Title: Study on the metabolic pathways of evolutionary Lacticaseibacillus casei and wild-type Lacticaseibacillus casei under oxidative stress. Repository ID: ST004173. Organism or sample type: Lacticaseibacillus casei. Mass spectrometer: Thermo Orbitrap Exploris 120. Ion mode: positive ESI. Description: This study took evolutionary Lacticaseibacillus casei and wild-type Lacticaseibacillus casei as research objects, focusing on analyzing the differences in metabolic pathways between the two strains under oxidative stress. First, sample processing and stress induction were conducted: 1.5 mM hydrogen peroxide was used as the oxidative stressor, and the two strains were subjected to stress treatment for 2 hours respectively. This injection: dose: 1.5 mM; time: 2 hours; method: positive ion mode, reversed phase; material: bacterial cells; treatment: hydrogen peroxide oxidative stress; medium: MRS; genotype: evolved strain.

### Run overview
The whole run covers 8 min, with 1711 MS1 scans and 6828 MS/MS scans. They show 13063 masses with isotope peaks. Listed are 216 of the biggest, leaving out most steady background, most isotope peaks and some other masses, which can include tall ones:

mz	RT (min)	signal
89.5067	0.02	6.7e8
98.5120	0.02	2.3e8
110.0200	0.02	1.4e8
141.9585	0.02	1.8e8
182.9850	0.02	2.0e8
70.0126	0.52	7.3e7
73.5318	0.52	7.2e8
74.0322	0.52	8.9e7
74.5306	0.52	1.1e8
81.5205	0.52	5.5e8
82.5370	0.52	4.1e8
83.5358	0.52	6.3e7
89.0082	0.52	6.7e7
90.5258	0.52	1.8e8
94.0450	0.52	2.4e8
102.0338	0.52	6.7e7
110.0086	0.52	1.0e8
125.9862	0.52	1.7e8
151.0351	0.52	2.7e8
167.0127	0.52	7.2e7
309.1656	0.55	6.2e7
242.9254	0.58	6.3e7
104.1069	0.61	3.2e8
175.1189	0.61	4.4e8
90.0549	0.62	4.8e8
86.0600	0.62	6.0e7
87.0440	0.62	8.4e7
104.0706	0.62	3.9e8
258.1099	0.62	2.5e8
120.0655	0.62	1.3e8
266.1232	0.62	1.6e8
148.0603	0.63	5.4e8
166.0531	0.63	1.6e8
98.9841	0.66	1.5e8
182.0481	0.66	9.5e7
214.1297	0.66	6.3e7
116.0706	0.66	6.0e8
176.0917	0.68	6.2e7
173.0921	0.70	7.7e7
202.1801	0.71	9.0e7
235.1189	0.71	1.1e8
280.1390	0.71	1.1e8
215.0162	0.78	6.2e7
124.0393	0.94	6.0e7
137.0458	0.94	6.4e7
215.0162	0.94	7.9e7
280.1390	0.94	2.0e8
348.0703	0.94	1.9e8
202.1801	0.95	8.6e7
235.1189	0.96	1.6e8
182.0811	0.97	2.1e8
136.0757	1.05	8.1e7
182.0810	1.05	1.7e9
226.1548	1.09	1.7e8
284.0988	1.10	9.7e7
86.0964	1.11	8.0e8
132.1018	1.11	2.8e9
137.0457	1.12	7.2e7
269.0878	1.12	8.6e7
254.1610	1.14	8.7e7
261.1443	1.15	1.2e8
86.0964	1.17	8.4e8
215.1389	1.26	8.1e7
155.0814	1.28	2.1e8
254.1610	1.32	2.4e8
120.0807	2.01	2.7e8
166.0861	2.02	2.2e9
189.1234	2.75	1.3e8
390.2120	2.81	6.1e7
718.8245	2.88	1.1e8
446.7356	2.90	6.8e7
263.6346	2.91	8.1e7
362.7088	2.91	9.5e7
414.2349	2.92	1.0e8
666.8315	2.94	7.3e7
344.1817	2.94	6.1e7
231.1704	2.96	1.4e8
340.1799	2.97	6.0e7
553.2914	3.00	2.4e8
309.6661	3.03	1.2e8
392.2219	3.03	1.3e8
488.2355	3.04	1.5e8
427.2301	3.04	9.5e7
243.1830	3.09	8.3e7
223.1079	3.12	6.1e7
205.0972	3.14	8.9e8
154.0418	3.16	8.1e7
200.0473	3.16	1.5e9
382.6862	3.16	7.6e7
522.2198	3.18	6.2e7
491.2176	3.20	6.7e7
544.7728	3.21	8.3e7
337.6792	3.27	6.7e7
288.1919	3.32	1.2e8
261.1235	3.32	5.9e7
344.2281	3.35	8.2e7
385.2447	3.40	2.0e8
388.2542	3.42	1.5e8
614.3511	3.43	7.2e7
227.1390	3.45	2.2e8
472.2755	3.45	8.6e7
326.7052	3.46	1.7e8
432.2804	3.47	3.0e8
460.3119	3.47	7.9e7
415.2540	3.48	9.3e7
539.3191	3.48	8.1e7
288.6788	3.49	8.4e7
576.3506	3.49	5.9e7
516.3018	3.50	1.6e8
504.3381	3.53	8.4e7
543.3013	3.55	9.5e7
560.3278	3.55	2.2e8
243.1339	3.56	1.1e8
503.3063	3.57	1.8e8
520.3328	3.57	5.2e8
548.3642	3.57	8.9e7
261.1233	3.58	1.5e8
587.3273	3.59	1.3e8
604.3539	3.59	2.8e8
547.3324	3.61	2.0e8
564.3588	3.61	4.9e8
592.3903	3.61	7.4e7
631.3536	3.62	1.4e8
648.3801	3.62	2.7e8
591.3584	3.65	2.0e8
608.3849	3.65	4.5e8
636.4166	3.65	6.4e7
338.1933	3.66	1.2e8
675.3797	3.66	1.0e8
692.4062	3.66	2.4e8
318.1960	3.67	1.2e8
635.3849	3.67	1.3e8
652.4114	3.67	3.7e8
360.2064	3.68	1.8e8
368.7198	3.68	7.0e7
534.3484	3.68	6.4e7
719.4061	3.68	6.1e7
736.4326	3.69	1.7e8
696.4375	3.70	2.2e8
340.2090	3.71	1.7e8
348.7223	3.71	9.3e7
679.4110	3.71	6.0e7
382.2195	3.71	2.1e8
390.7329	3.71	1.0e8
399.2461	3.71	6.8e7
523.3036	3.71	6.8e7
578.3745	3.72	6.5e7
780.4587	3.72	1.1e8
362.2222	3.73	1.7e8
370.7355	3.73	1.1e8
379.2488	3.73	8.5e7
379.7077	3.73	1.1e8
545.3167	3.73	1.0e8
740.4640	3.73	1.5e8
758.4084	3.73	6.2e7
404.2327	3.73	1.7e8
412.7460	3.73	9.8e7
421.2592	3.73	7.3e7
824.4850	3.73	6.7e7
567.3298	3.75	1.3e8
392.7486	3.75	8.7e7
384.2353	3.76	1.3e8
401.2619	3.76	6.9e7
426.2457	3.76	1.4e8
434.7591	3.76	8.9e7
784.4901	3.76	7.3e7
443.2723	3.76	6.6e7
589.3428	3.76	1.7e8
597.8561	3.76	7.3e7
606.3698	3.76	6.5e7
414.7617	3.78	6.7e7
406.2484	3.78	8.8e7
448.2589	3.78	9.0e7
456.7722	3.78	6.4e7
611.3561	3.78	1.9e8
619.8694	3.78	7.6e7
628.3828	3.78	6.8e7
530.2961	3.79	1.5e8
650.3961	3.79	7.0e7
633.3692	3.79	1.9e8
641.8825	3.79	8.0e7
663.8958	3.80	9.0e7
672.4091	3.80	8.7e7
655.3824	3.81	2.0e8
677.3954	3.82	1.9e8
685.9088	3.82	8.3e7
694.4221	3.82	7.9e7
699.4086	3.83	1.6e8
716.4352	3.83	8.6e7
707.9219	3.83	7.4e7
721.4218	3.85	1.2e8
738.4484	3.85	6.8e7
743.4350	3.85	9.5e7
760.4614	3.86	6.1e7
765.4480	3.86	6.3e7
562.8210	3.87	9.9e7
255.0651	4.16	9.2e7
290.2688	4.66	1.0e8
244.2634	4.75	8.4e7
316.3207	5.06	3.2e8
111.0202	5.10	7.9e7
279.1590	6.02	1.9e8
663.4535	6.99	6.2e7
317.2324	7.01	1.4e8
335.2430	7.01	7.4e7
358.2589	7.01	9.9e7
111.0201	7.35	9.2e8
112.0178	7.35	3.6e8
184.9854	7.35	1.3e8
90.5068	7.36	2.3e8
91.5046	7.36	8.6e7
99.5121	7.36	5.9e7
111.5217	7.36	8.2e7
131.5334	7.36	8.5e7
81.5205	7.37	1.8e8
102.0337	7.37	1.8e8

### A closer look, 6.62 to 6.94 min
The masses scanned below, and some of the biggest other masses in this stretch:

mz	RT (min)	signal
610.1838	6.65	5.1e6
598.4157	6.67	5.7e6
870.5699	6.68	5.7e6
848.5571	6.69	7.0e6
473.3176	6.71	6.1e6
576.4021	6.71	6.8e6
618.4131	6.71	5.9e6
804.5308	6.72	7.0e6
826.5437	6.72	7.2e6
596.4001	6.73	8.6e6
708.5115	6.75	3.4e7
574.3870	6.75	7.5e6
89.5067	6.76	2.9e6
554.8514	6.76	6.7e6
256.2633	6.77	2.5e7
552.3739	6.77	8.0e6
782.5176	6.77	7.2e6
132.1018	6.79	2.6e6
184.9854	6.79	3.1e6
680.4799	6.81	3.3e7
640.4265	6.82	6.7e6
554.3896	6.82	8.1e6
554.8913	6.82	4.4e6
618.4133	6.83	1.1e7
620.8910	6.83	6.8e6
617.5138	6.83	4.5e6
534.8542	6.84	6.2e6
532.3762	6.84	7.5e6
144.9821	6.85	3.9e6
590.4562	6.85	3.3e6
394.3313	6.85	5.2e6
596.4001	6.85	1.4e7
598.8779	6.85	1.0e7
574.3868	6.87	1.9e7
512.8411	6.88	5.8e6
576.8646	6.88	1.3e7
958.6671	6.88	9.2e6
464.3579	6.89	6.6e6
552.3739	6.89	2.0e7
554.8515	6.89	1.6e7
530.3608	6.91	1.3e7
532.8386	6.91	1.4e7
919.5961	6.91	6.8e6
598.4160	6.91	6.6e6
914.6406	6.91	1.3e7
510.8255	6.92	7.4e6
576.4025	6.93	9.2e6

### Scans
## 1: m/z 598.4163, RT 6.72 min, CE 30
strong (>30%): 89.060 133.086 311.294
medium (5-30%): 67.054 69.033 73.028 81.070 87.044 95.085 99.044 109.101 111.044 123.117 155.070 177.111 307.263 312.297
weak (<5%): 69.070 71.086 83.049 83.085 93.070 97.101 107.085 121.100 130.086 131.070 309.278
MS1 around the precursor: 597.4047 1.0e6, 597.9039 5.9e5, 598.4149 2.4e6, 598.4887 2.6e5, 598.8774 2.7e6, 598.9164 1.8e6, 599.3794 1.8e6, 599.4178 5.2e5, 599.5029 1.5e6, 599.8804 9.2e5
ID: Small ions: 133.086 C6H13O3+, 95.085 C7H11+, 89.060 C4H9O2+, 87.044 C4H7O2+, 81.070 C6H9+. Tentative formulas, best first: C29H60NO11+ 0.69. Top candidate: [M+NH4]+ of C29H56O11. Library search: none. The spectrum may be mixed.

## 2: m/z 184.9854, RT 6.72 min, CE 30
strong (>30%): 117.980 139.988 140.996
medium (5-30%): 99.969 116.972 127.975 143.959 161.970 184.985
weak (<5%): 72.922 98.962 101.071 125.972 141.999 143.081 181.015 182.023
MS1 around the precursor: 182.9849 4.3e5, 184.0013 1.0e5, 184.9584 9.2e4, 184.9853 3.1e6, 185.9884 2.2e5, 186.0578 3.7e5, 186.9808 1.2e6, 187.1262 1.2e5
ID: Reads as inorganic or metal-containing ion. Confidence 0.80.

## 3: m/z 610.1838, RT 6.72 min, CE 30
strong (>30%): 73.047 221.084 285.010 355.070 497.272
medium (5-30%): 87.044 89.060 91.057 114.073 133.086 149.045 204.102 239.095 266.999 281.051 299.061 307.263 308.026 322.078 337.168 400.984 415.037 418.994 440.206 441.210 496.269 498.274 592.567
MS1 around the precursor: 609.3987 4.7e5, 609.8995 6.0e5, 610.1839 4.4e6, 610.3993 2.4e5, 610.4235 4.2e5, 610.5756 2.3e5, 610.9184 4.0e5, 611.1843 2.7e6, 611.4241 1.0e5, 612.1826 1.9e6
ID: Small ions: 149.045 C5H9O5+, 133.086 C6H13O3+, 89.060 C4H9O2+, 87.044 C4H7O2+. Formula: undetermined. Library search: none.

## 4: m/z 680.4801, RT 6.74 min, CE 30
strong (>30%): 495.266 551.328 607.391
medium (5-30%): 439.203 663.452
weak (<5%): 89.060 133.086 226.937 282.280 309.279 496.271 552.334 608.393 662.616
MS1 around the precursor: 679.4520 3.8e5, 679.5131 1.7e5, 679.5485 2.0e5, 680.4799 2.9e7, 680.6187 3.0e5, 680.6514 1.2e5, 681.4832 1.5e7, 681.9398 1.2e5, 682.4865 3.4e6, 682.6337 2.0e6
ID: Tentatively Tris(2,4-di-tert-butylphenyl)phosphate, CC(C)(C)c1ccc(OP(=O)(Oc2ccc(C(C)(C)C)cc2C(C)(C)C)Oc2ccc(C(C)(C)C)cc2C(C)(C)C)c(C(C)(C)C)c1 (C42H63O4P, [M+NH4]+). Confidence 0.63. Likely class: Organic phosphoric acids and derivatives.
Structure candidates for C42H63O4P [M+NH4]+, most likely first: Tris(2,4-di-tert-butylphenyl)phosphate, CC(C)(C)c1ccc(OP(=O)(Oc2ccc(C(C)(C)C)cc2C(C)(C)C)Oc2ccc(C(C)(C)C)cc2C(C)(C)C)c(C(C)(C)C)c1: 63%; other: 37%

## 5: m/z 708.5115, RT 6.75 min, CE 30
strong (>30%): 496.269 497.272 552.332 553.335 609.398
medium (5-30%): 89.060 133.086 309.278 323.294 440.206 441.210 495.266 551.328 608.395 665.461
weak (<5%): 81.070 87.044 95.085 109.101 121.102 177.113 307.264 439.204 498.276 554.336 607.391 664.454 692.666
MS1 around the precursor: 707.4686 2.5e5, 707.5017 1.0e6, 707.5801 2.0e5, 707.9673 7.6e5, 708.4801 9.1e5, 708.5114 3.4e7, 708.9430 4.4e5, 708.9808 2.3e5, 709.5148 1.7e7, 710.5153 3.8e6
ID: Small ions: 133.086 C6H13O3+, 89.060 C4H9O2+. Formula: undetermined. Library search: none.

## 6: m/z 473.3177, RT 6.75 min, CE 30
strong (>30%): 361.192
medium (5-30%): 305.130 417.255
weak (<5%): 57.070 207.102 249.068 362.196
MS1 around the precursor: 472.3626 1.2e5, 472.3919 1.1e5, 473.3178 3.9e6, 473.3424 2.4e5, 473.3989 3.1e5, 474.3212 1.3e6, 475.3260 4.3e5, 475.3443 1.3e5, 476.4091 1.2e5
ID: Precursor loses C4H8 to 417.255. Tentative composition C29H46O3P+. Confidence 0.72.

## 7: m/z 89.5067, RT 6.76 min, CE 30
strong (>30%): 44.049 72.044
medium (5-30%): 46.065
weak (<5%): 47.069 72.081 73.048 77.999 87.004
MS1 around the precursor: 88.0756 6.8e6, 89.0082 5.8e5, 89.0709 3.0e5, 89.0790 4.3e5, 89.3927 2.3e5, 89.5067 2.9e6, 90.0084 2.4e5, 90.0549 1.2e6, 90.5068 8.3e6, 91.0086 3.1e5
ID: Formula: undetermined. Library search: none. The spectrum may be mixed.

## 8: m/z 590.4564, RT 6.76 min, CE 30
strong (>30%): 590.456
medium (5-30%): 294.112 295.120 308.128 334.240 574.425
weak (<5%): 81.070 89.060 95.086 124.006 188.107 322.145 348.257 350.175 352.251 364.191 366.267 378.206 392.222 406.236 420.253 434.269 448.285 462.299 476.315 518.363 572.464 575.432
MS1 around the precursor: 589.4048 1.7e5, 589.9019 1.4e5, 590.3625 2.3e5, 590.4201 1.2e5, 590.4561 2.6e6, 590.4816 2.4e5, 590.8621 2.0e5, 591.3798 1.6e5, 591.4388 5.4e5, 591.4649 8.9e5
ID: Small ions: 95.086 C7H11+, 89.060 C4H9O2+, 81.070 C6H9+. Formula: undetermined. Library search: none.

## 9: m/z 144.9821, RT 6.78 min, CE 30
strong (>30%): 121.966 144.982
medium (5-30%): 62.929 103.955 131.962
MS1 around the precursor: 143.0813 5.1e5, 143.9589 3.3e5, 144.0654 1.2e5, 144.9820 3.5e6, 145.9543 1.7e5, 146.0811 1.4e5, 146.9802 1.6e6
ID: Reads as inorganic or metal-containing ion. Confidence 0.80.

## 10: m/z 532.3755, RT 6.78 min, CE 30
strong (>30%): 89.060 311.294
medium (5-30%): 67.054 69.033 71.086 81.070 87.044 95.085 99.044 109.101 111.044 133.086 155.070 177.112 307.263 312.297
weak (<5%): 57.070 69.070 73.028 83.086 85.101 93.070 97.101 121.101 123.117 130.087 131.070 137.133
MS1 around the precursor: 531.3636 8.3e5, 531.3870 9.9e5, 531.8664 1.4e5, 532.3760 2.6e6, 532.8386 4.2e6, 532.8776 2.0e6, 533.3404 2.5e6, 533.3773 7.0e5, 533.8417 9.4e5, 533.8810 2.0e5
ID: Small ions: 133.086 C6H13O3+, 95.085 C7H11+, 89.060 C4H9O2+, 87.044 C4H7O2+, 81.070 C6H9+. Tentative formulas, best first: C28H55NO6P+ 0.55. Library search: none. The spectrum may be mixed.

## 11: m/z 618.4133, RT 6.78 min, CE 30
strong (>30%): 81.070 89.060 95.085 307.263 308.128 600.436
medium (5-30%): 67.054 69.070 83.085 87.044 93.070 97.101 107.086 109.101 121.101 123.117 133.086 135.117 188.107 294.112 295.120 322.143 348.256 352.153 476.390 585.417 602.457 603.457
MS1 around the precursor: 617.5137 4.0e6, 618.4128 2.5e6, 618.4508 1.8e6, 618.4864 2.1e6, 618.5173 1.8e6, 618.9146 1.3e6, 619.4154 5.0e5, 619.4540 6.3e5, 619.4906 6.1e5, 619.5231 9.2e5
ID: Small ions: 133.086 C6H13O3+, 109.101 C8H13+, 95.085 C7H11+, 89.060 C4H9O2+, 81.070 C6H9+. Formula: undetermined. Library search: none. The spectrum may be mixed.

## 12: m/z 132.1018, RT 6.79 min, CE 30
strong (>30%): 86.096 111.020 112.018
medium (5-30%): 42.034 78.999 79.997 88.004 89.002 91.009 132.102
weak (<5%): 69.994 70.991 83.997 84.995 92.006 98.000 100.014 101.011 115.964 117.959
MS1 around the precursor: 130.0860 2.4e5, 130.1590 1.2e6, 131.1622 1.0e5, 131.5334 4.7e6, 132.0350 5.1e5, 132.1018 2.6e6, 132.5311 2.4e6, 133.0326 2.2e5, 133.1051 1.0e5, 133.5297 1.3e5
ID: Precursor loses CH2O2 to 86.096. Ion formula C6H14NO2+; adduct and structure open. May be an in-source fragment. Much of the strong signal is not assigned to this ion. The spectrum may be mixed.

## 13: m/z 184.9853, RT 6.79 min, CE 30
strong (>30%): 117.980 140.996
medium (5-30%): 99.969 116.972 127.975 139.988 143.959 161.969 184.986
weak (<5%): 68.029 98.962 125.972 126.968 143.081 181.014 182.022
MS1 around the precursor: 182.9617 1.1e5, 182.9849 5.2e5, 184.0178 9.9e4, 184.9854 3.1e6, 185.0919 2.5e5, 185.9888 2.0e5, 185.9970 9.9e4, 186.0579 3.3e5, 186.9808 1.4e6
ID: Reads as inorganic or metal-containing ion. Confidence 0.80.

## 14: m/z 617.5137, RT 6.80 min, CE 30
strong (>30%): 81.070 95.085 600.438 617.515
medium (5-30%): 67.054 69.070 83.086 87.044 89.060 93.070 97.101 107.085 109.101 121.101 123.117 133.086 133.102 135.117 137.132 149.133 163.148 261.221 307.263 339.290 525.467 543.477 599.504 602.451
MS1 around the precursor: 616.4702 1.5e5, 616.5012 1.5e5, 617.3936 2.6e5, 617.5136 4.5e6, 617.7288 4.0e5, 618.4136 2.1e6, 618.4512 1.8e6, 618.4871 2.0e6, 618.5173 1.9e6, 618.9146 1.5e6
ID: Precursor loses H2O to 599.504. Tentative composition C39H69O5+. Confidence 0.70.

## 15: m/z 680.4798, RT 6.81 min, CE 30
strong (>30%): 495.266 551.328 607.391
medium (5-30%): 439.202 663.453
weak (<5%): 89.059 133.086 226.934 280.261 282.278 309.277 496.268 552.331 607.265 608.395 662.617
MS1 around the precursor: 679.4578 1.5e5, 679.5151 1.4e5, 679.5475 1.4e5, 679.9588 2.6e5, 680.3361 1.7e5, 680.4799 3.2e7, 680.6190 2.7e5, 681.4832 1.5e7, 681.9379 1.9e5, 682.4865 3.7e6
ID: Tentatively Tris(2,4-di-tert-butylphenyl)phosphate, CC(C)(C)c1ccc(OP(=O)(Oc2ccc(C(C)(C)C)cc2C(C)(C)C)Oc2ccc(C(C)(C)C)cc2C(C)(C)C)c(C(C)(C)C)c1 (C42H63O4P, [M+NH4]+). Confidence 0.63.
Structure candidates for C42H63O4P [M+NH4]+, most likely first: Tris(2,4-di-tert-butylphenyl)phosphate, CC(C)(C)c1ccc(OP(=O)(Oc2ccc(C(C)(C)C)cc2C(C)(C)C)Oc2ccc(C(C)(C)C)cc2C(C)(C)C)c(C(C)(C)C)c1: 63%; other: 37%

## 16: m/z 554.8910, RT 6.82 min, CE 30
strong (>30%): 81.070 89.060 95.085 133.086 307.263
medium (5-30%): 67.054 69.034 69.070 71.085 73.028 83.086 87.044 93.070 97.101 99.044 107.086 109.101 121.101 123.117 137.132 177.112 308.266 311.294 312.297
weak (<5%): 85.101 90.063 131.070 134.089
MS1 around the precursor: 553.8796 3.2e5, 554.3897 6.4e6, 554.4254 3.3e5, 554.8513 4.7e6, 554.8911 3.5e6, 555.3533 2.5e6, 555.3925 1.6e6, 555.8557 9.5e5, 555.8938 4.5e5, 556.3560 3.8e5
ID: Small ions: 133.086 C6H13O3+, 95.085 C7H11+, 89.060 C4H9O2+, 81.070 C6H9+, 67.054 C5H7+. Formula: undetermined. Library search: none. The spectrum may be mixed.

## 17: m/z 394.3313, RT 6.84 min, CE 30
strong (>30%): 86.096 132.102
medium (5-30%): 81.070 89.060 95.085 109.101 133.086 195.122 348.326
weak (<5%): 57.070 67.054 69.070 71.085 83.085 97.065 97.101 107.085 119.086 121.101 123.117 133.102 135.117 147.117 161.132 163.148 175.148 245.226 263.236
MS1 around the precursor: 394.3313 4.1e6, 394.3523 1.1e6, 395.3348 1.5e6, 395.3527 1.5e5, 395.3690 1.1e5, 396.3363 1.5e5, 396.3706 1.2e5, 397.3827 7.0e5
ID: Tentatively the lipid FA 18:2 amide of leucine (C24H43NO3, [M+H]+). Confidence 0.63.

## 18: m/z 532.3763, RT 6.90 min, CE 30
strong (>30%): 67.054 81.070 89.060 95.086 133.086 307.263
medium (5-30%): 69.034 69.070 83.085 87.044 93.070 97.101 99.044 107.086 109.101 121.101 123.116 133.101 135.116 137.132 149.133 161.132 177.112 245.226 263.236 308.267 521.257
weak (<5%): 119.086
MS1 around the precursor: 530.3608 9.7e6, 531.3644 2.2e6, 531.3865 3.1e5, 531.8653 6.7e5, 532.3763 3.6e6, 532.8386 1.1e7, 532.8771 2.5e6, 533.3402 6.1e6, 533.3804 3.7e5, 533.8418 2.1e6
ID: Reads as multiply charged ion. Another ion of the same compound would help confirm this. Confidence 0.90. The spectrum may be mixed.

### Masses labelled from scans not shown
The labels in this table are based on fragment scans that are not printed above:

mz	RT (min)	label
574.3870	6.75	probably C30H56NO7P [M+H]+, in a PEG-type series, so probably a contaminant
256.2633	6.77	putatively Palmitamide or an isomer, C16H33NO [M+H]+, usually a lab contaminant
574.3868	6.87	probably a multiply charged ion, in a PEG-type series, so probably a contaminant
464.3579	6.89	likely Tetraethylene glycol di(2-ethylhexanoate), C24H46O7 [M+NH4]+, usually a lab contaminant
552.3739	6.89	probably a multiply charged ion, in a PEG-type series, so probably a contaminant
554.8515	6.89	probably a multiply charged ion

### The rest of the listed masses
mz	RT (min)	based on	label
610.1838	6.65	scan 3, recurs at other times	no label (perhaps background, or a peak's tail)
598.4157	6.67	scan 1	no label
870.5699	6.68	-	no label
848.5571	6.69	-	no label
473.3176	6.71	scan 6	tentatively C29H46O3P+
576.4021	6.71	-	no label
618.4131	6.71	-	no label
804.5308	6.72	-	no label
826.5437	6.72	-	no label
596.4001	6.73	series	probably a PEG-type polymer or detergent, in a series with steps of C2H4O
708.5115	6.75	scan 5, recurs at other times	no label (perhaps background, or a peak's tail)
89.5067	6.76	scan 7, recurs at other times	no label (perhaps background, or a peak's tail)
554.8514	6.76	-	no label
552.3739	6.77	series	probably a PEG-type polymer or detergent, in a series with steps of C2H4O
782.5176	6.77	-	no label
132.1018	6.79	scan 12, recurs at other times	probably C6H14NO2+ (the spectrum may be mixed) (perhaps background, or a peak's tail)
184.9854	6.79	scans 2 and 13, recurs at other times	probably an inorganic or metal-containing ion (perhaps background, or a peak's tail)
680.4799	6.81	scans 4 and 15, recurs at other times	tentatively Tris(2,4-di-tert-butylphenyl)phosphate, C42H63O4P [M+NH4]+, usually a lab contaminant (perhaps background, or a peak's tail)
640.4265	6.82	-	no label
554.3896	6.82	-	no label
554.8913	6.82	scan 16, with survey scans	probably an isotope peak of 554.3896
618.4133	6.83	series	probably a PEG-type polymer or detergent, in a series with steps of C2H4O
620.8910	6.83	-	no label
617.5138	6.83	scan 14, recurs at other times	tentatively C39H69O5+ (perhaps background, or a peak's tail)
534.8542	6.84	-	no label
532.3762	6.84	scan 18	probably a multiply charged ion
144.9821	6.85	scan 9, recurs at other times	probably an inorganic or metal-containing ion (perhaps background, or a peak's tail)
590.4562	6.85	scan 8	no label
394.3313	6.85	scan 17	tentatively FA 18:2 amide of leucine, C24H43NO3 [M+H]+
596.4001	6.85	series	probably a PEG-type polymer or detergent, in a series with steps of C2H4O
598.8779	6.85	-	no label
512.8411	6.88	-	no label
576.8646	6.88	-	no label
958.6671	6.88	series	probably a PEG-type polymer or detergent, in a series with steps of C2H4O
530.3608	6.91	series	probably a PEG-type polymer or detergent, in a series with steps of C2H4O
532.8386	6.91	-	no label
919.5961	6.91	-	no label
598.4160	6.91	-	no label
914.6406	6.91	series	probably a PEG-type polymer or detergent, in a series with steps of C2H4O
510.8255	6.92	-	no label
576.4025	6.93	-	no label